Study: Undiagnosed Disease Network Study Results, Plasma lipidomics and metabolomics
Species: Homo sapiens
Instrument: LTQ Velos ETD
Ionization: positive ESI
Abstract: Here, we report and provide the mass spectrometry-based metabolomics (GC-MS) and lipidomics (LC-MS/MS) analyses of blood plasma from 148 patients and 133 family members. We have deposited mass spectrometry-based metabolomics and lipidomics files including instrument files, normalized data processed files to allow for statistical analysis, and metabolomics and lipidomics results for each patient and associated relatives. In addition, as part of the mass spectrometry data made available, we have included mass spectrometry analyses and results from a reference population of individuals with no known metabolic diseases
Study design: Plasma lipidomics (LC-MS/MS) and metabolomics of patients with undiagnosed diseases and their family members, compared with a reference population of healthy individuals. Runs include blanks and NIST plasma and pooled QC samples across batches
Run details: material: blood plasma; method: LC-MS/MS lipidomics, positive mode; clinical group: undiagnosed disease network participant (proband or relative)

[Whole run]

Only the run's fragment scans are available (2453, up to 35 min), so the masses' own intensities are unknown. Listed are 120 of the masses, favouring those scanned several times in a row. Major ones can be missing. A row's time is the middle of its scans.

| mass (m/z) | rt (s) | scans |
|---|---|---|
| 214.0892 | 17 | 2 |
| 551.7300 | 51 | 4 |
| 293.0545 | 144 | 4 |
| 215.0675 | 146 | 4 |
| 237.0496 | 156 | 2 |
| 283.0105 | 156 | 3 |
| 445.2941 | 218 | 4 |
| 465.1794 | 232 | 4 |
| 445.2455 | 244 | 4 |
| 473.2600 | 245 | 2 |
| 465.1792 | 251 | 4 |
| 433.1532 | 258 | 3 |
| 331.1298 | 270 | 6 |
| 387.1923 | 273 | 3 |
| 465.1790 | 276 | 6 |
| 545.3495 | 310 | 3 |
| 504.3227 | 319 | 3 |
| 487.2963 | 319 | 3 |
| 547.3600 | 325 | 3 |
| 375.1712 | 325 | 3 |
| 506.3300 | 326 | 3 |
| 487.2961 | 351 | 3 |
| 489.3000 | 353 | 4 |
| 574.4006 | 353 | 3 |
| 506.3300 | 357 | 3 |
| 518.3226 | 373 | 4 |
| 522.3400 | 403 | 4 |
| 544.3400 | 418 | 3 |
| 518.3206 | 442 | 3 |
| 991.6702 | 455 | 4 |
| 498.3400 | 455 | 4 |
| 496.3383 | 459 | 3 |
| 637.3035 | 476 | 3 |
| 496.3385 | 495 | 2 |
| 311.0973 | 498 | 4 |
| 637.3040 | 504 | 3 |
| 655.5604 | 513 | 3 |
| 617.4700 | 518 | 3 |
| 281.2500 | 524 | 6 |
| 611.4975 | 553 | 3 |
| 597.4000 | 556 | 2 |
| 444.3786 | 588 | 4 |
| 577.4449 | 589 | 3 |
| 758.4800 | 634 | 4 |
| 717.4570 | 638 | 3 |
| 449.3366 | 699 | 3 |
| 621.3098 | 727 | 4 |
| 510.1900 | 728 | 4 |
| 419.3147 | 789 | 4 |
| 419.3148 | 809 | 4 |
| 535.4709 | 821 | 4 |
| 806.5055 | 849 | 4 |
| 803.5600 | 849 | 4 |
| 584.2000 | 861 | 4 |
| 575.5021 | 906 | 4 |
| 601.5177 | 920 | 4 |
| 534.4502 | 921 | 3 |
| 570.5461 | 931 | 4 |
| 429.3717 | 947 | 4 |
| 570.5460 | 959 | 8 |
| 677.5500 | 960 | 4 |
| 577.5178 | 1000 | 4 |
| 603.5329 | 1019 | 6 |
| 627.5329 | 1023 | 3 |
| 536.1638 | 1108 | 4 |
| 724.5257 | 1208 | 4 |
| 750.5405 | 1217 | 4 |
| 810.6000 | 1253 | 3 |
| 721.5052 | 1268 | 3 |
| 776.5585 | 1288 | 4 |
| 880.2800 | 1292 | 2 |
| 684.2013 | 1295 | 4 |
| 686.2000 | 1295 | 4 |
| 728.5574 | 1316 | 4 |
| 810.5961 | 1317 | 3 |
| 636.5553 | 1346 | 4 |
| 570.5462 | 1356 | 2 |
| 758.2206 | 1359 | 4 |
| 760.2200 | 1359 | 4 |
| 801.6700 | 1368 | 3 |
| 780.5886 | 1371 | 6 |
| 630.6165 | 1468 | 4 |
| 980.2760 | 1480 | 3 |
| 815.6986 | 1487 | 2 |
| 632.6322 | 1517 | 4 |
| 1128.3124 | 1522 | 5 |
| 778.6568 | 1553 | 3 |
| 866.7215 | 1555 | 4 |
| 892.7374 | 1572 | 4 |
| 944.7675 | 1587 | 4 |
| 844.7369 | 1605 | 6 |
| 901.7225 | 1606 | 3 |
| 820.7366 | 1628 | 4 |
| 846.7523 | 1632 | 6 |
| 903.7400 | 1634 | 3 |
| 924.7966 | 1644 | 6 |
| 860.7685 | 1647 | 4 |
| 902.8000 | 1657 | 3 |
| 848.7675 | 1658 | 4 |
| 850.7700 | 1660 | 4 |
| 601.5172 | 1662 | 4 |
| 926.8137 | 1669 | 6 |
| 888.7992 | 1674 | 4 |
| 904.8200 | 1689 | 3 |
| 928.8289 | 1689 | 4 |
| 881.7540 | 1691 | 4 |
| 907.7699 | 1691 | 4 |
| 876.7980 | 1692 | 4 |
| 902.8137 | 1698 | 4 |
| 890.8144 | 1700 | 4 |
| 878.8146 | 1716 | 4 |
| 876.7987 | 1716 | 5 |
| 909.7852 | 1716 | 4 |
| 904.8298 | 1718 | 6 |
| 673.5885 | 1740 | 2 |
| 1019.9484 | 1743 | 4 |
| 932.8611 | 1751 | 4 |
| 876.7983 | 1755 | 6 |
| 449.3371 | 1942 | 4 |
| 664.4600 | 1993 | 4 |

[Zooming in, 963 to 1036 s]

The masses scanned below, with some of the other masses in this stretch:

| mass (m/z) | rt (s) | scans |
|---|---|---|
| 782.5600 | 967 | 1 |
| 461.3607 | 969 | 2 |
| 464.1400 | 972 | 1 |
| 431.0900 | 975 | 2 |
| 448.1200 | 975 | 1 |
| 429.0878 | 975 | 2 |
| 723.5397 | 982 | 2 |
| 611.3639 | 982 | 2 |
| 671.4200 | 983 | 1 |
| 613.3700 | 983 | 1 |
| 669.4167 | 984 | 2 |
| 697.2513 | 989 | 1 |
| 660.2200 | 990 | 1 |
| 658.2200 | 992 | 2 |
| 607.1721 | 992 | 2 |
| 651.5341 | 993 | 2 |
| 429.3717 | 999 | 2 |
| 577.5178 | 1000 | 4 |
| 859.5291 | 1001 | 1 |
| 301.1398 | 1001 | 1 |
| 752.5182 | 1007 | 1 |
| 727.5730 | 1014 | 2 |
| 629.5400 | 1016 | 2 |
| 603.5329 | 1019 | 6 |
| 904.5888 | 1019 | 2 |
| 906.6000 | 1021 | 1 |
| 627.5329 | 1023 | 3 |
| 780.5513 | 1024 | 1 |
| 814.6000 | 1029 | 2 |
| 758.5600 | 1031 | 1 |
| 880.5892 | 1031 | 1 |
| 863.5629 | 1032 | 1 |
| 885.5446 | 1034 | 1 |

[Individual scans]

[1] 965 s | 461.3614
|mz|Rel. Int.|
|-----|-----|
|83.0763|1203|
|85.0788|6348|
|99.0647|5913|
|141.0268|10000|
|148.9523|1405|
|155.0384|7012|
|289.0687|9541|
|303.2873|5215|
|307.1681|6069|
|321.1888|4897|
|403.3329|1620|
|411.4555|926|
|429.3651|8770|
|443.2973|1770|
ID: Best ion formula, uncertain: C29H49O4+. A better scan would help confirm this. Some main peaks are unassigned, so the spectrum may be mixed.

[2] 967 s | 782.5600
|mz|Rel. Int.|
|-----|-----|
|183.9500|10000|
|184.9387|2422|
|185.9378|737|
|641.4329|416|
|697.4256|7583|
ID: Best ion formula, uncertain: C44H79NO8P+. What was isolated is the M+2 isotope of that ion.

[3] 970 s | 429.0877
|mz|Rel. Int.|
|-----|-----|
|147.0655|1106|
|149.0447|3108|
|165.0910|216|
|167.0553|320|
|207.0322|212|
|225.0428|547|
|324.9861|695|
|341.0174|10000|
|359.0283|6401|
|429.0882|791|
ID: Likely siloxane background ion.

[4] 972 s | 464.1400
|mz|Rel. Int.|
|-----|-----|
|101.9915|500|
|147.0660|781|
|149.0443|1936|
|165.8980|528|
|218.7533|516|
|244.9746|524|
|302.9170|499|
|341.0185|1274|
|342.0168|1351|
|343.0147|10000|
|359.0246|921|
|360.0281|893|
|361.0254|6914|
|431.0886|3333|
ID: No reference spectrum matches. No confident formula. Small ions: 149.0443 C5H9O5+, 147.0660 C7H7N4+.

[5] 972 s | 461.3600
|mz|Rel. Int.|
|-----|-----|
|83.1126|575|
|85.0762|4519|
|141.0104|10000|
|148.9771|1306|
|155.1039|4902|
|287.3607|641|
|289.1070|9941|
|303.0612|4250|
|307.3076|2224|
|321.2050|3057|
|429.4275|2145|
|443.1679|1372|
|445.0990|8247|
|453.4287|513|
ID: Best ion formula, uncertain: C29H49O4+. A better scan would help confirm this. Some main peaks are unassigned, so the spectrum may be mixed.

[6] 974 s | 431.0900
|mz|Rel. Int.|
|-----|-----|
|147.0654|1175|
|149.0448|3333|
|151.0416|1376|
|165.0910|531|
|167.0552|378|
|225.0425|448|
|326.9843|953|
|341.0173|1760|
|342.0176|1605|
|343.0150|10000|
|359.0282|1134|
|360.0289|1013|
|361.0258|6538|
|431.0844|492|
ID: Likely inorganic or metal-containing ion. A better scan would help confirm this.

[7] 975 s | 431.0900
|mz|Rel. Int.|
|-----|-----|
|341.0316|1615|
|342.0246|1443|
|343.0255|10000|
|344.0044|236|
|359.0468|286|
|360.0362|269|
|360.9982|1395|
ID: Likely inorganic or metal-containing ion. A better scan would help confirm this.

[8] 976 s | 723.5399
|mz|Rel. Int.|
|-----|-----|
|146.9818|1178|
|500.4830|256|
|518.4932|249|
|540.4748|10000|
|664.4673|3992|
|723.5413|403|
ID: Tentatively the lipid SM 34:2;O2 (C39H77N2O6P, [M+Na]+).
Fragment ions:
  m/z 146.9818 C2H5NaO4P+
  m/z 664.4673 C36H68NNaO6P+ (C3H9N lost)
  m/z 723.5413 C39H77N2NaO6P+ precursor

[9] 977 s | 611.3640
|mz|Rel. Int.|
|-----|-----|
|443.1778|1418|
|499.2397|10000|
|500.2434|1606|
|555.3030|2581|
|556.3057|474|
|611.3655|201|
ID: Best ion formula, uncertain: C40H52O3P+. Class: Benzene and substituted derivatives.
Chance of each structure for C40H51O3P [M+H]+:
  CC(C)(C)c1ccc(OP(Oc2ccc(-c3ccccc3)cc2)Oc2ccc(C(C)(C)C)cc2C(C)(C)C)c(C(C)(C)C)c1 (in silico) 10%
  something else 90%
Fragment ions:
  m/z 443.1778 C28H28O3P+ (C12H24 lost)
  m/z 499.2397 C32H36O3P+ (C8H16 lost)
  m/z 555.3030 C36H44O3P+ (C4H8 lost)
  m/z 611.3655 C40H52O3P+ precursor

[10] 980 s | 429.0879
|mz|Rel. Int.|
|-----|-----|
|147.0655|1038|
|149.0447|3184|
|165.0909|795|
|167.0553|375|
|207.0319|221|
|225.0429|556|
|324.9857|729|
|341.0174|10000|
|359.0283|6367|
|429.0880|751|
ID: Likely siloxane background ion.

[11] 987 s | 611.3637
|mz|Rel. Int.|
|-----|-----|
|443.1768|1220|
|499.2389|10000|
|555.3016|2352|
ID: Best ion formula, uncertain: C40H52O3P+. Class: Benzene and substituted derivatives.
Chance of each structure for C40H51O3P [M+H]+:
  CC(C)(C)c1ccc(OP(Oc2ccc(-c3ccccc3)cc2)Oc2ccc(C(C)(C)C)cc2C(C)(C)C)c(C(C)(C)C)c1 (in silico) 10%
  something else 90%
Fragment ions:
  m/z 443.1768 C28H28O3P+ (C12H24 lost)
  m/z 499.2389 C32H36O3P+ (C8H16 lost)
  m/z 555.3016 C36H44O3P+ (C4H8 lost)

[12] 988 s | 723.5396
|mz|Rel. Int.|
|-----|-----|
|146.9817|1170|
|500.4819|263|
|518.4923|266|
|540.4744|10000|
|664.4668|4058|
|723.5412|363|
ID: Tentatively the lipid SM 34:2;O2 (C39H77N2O6P, [M+Na]+).
Fragment ions:
  m/z 146.9817 C2H5NaO4P+
  m/z 540.4744 C34H63NNaO2+ (C5H14NO4P lost)
  m/z 664.4668 C36H68NNaO6P+ (C3H9N lost)
  m/z 723.5412 C39H77N2NaO6P+ precursor

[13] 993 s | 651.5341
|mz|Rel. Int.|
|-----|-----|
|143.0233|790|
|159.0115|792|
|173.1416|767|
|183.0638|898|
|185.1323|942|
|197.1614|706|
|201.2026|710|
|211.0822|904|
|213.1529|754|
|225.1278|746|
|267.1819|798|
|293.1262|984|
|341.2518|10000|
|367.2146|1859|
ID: Composition C43H71O4+; not identified further. A better scan would help confirm this. Some main peaks are unassigned, so the spectrum may be mixed.

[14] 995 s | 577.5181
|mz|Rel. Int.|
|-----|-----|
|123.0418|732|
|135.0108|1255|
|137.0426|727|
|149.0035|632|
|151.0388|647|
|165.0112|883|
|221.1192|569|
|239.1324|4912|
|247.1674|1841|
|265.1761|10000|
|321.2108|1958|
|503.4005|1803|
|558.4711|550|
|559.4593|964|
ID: Composition C37H69O4+; not identified further. A better scan would help confirm this. Some main peaks are unassigned, so the spectrum may be mixed.

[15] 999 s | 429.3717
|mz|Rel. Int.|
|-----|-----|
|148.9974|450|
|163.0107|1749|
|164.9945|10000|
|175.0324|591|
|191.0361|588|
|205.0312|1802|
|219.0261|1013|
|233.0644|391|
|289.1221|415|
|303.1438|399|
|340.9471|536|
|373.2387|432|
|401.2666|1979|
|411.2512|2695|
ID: Composition C29H49O2+; not identified further. A better scan would help confirm this. Some main peaks are unassigned, so the spectrum may be mixed.

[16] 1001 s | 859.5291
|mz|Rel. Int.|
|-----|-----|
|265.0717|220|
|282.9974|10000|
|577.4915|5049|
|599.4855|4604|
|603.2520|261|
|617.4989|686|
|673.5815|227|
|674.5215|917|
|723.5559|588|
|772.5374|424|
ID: Best ion formula, uncertain: C45H80O13P+. A better scan would help confirm this.

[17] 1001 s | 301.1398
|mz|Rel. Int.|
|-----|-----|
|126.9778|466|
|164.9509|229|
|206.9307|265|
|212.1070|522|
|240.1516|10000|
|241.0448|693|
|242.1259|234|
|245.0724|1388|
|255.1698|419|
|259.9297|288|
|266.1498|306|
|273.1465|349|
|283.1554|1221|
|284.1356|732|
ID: Composition C16H22NaO4+; not identified further. Another ion of the same compound would help confirm this.

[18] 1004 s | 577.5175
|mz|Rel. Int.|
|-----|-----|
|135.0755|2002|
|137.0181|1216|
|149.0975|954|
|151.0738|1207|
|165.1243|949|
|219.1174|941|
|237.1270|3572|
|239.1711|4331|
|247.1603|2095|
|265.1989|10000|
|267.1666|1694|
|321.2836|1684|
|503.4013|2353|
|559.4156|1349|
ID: Composition C37H69O4+; not identified further. A better scan would help confirm this.

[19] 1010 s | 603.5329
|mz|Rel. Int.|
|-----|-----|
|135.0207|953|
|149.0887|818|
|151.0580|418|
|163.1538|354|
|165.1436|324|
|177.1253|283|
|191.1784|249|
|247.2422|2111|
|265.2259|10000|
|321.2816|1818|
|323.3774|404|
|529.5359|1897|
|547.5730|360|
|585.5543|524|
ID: Best ion formula, uncertain: C39H71O4+.

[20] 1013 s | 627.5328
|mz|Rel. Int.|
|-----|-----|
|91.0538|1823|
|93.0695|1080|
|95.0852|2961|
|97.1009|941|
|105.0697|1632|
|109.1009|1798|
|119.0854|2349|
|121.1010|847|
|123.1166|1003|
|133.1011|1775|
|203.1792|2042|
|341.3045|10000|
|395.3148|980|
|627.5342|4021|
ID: Best ion formula, uncertain: C41H71O4+.
Fragment ions:
  m/z 91.0538 C7H7+
  m/z 93.0695 C7H9+
  m/z 95.0852 C7H11+
  m/z 97.1009 C7H13+
  m/z 105.0697 C8H9+
  m/z 109.1009 C8H13+
  m/z 119.0854 C9H11+
  m/z 121.1010 C9H13+
  m/z 123.1166 C9H15+
  m/z 133.1011 C10H13+
  m/z 203.1792 C15H23+
  m/z 341.3045 C21H41O3+
  m/z 395.3148 C24H43O4+
  m/z 627.5342 C41H71O4+ precursor

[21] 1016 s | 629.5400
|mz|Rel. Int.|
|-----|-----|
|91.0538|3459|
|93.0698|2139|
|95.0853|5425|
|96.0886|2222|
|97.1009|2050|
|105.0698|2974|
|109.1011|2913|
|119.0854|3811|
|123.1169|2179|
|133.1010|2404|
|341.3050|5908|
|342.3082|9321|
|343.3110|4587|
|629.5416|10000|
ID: Best ion formula, uncertain: C41H71O4+. Class: Glycerolipids. What was isolated is the M+2 isotope of that ion.

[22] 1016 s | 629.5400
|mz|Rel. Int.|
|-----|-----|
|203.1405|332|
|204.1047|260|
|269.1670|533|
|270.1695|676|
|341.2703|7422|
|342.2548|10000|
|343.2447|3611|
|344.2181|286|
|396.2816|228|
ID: Best ion formula, uncertain: C41H71O4+. What was isolated is the M+2 isotope of that ion.

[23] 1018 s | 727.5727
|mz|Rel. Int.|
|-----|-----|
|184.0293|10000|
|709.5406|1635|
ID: Best ion formula, uncertain: C41H80N2O6P+. A better scan would help confirm this.

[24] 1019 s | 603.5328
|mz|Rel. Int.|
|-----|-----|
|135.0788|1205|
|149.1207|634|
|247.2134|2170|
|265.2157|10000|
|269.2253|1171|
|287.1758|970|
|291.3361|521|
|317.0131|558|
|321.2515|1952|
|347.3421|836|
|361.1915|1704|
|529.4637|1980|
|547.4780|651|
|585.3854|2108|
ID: Best ion formula, uncertain: C39H71O4+.
Fragment ions:
  m/z 265.2157 C17H29O2+
  m/z 269.2253 C20H29+

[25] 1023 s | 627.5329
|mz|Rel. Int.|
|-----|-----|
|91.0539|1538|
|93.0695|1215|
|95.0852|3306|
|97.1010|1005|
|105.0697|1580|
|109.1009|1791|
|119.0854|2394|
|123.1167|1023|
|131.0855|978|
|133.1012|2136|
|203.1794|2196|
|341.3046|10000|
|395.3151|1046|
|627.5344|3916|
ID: Best ion formula, uncertain: C41H71O4+.
Fragment ions:
  m/z 91.0539 C7H7+
  m/z 93.0695 C7H9+
  m/z 95.0852 C7H11+
  m/z 97.1010 C7H13+
  m/z 105.0697 C8H9+
  m/z 109.1009 C8H13+
  m/z 119.0854 C9H11+
  m/z 123.1167 C9H15+
  m/z 131.0855 C10H11+
  m/z 133.1012 C10H13+
  m/z 203.1794 C15H23+
  m/z 341.3046 C21H41O3+
  m/z 395.3151 C24H43O4+
  m/z 627.5344 C41H71O4+ precursor

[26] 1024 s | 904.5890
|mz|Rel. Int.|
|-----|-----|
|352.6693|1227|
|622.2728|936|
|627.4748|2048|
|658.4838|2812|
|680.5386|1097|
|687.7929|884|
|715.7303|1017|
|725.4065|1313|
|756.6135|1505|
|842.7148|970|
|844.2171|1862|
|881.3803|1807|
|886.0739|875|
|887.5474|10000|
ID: Best ion formula, uncertain: C47H87NO13P+.

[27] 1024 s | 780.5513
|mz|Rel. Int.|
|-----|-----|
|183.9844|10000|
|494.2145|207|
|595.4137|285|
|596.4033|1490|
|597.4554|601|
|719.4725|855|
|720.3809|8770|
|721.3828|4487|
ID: Best ion formula, uncertain: C44H79NO8P+. Some main peaks are unassigned, so the spectrum may be mixed.

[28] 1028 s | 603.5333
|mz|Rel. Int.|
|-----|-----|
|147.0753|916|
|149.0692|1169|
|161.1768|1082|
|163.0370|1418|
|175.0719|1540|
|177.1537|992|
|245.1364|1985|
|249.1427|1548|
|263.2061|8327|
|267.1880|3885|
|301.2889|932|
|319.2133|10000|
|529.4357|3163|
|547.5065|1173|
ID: Best ion formula, uncertain: C39H71O4+. Some main peaks are unassigned, so the spectrum may be mixed.

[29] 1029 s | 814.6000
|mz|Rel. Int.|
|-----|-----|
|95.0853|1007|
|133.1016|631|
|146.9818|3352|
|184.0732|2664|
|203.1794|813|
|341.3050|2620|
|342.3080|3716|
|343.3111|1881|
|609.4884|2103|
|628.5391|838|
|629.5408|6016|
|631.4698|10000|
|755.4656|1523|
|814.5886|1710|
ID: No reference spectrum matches. No confident formula. Small ions: 133.1016 C10H13+, 95.0853 C7H11+.

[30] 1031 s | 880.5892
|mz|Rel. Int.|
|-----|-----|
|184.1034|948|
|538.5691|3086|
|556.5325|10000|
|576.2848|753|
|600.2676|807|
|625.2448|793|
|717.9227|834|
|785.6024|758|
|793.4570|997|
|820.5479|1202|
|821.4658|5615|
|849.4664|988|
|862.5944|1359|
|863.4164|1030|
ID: Probably PI 36:2, C45H83O13P, as [M+NH4]+. A better scan would help confirm this.
Fragment ions:
  m/z 820.5479 C43H81O12P+•

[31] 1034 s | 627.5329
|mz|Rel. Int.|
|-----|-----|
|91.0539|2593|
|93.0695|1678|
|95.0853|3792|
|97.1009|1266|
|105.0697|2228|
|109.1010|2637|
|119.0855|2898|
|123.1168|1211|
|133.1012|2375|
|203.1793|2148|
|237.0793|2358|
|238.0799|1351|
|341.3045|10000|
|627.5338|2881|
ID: Best ion formula, uncertain: C41H71O4+.
Fragment ions:
  m/z 91.0539 C7H7+
  m/z 93.0695 C7H9+
  m/z 95.0853 C7H11+
  m/z 97.1009 C7H13+
  m/z 105.0697 C8H9+
  m/z 109.1010 C8H13+
  m/z 119.0855 C9H11+
  m/z 123.1168 C9H15+
  m/z 133.1012 C10H13+
  m/z 203.1793 C15H23+
  m/z 341.3045 C21H41O3+
  m/z 627.5338 C41H71O4+ precursor

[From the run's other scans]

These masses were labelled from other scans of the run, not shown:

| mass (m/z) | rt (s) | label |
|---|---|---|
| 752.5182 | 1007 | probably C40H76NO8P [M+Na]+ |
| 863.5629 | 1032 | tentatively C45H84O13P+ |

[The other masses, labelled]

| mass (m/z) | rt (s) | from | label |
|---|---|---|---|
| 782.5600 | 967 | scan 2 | perhaps an isotope peak of C44H79NO8P+ |
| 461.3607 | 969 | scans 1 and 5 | tentatively C29H49O4+ (the spectrum may be mixed) |
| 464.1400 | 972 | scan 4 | not assigned |
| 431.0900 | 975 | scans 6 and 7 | probably an inorganic or metal-containing ion |
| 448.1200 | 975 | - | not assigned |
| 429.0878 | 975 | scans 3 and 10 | probably a siloxane background ion |
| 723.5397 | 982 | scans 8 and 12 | tentatively SM 34:2;O2, C39H77N2O6P [M+Na]+ |
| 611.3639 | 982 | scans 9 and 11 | tentatively C40H52O3P+ |
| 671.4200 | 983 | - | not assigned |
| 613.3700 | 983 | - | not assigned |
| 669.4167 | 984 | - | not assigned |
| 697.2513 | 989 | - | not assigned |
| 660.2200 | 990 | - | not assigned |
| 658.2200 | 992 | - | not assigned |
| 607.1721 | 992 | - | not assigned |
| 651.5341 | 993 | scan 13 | probably C43H71O4+ (the spectrum may be mixed) |
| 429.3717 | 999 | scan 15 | probably C29H49O2+ (the spectrum may be mixed) |
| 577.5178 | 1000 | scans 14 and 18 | probably C37H69O4+ (the spectrum may be mixed) |
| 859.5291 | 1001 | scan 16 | tentatively C45H80O13P+ |
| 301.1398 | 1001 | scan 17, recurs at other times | probably C16H22NaO4+ (perhaps background, or a peak's tail) |
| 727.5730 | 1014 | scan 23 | tentatively C41H80N2O6P+ |
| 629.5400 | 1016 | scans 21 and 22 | perhaps an isotope peak of C41H71O4+ |
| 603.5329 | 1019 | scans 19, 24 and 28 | tentatively C39H71O4+ |
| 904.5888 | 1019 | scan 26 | tentatively C47H87NO13P+ |
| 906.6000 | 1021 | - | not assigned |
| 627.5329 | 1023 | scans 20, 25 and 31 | tentatively C41H71O4+ |
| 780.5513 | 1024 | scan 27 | tentatively C44H79NO8P+ (the spectrum may be mixed) |
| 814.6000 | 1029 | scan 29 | not assigned |
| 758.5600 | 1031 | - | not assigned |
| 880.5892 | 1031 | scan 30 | likely PI 36:2, C45H83O13P [M+NH4]+ |
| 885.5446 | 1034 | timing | probably [M+Na]+ of the molecule that gives 880.5892 (likely PI 36:2) |

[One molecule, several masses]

- At 1031 s, 2 masses probably come from one molecule, likely PI 36:2 (C45H83O13P): 880.5892 [M+NH4]+ and 885.5446 [M+Na]+.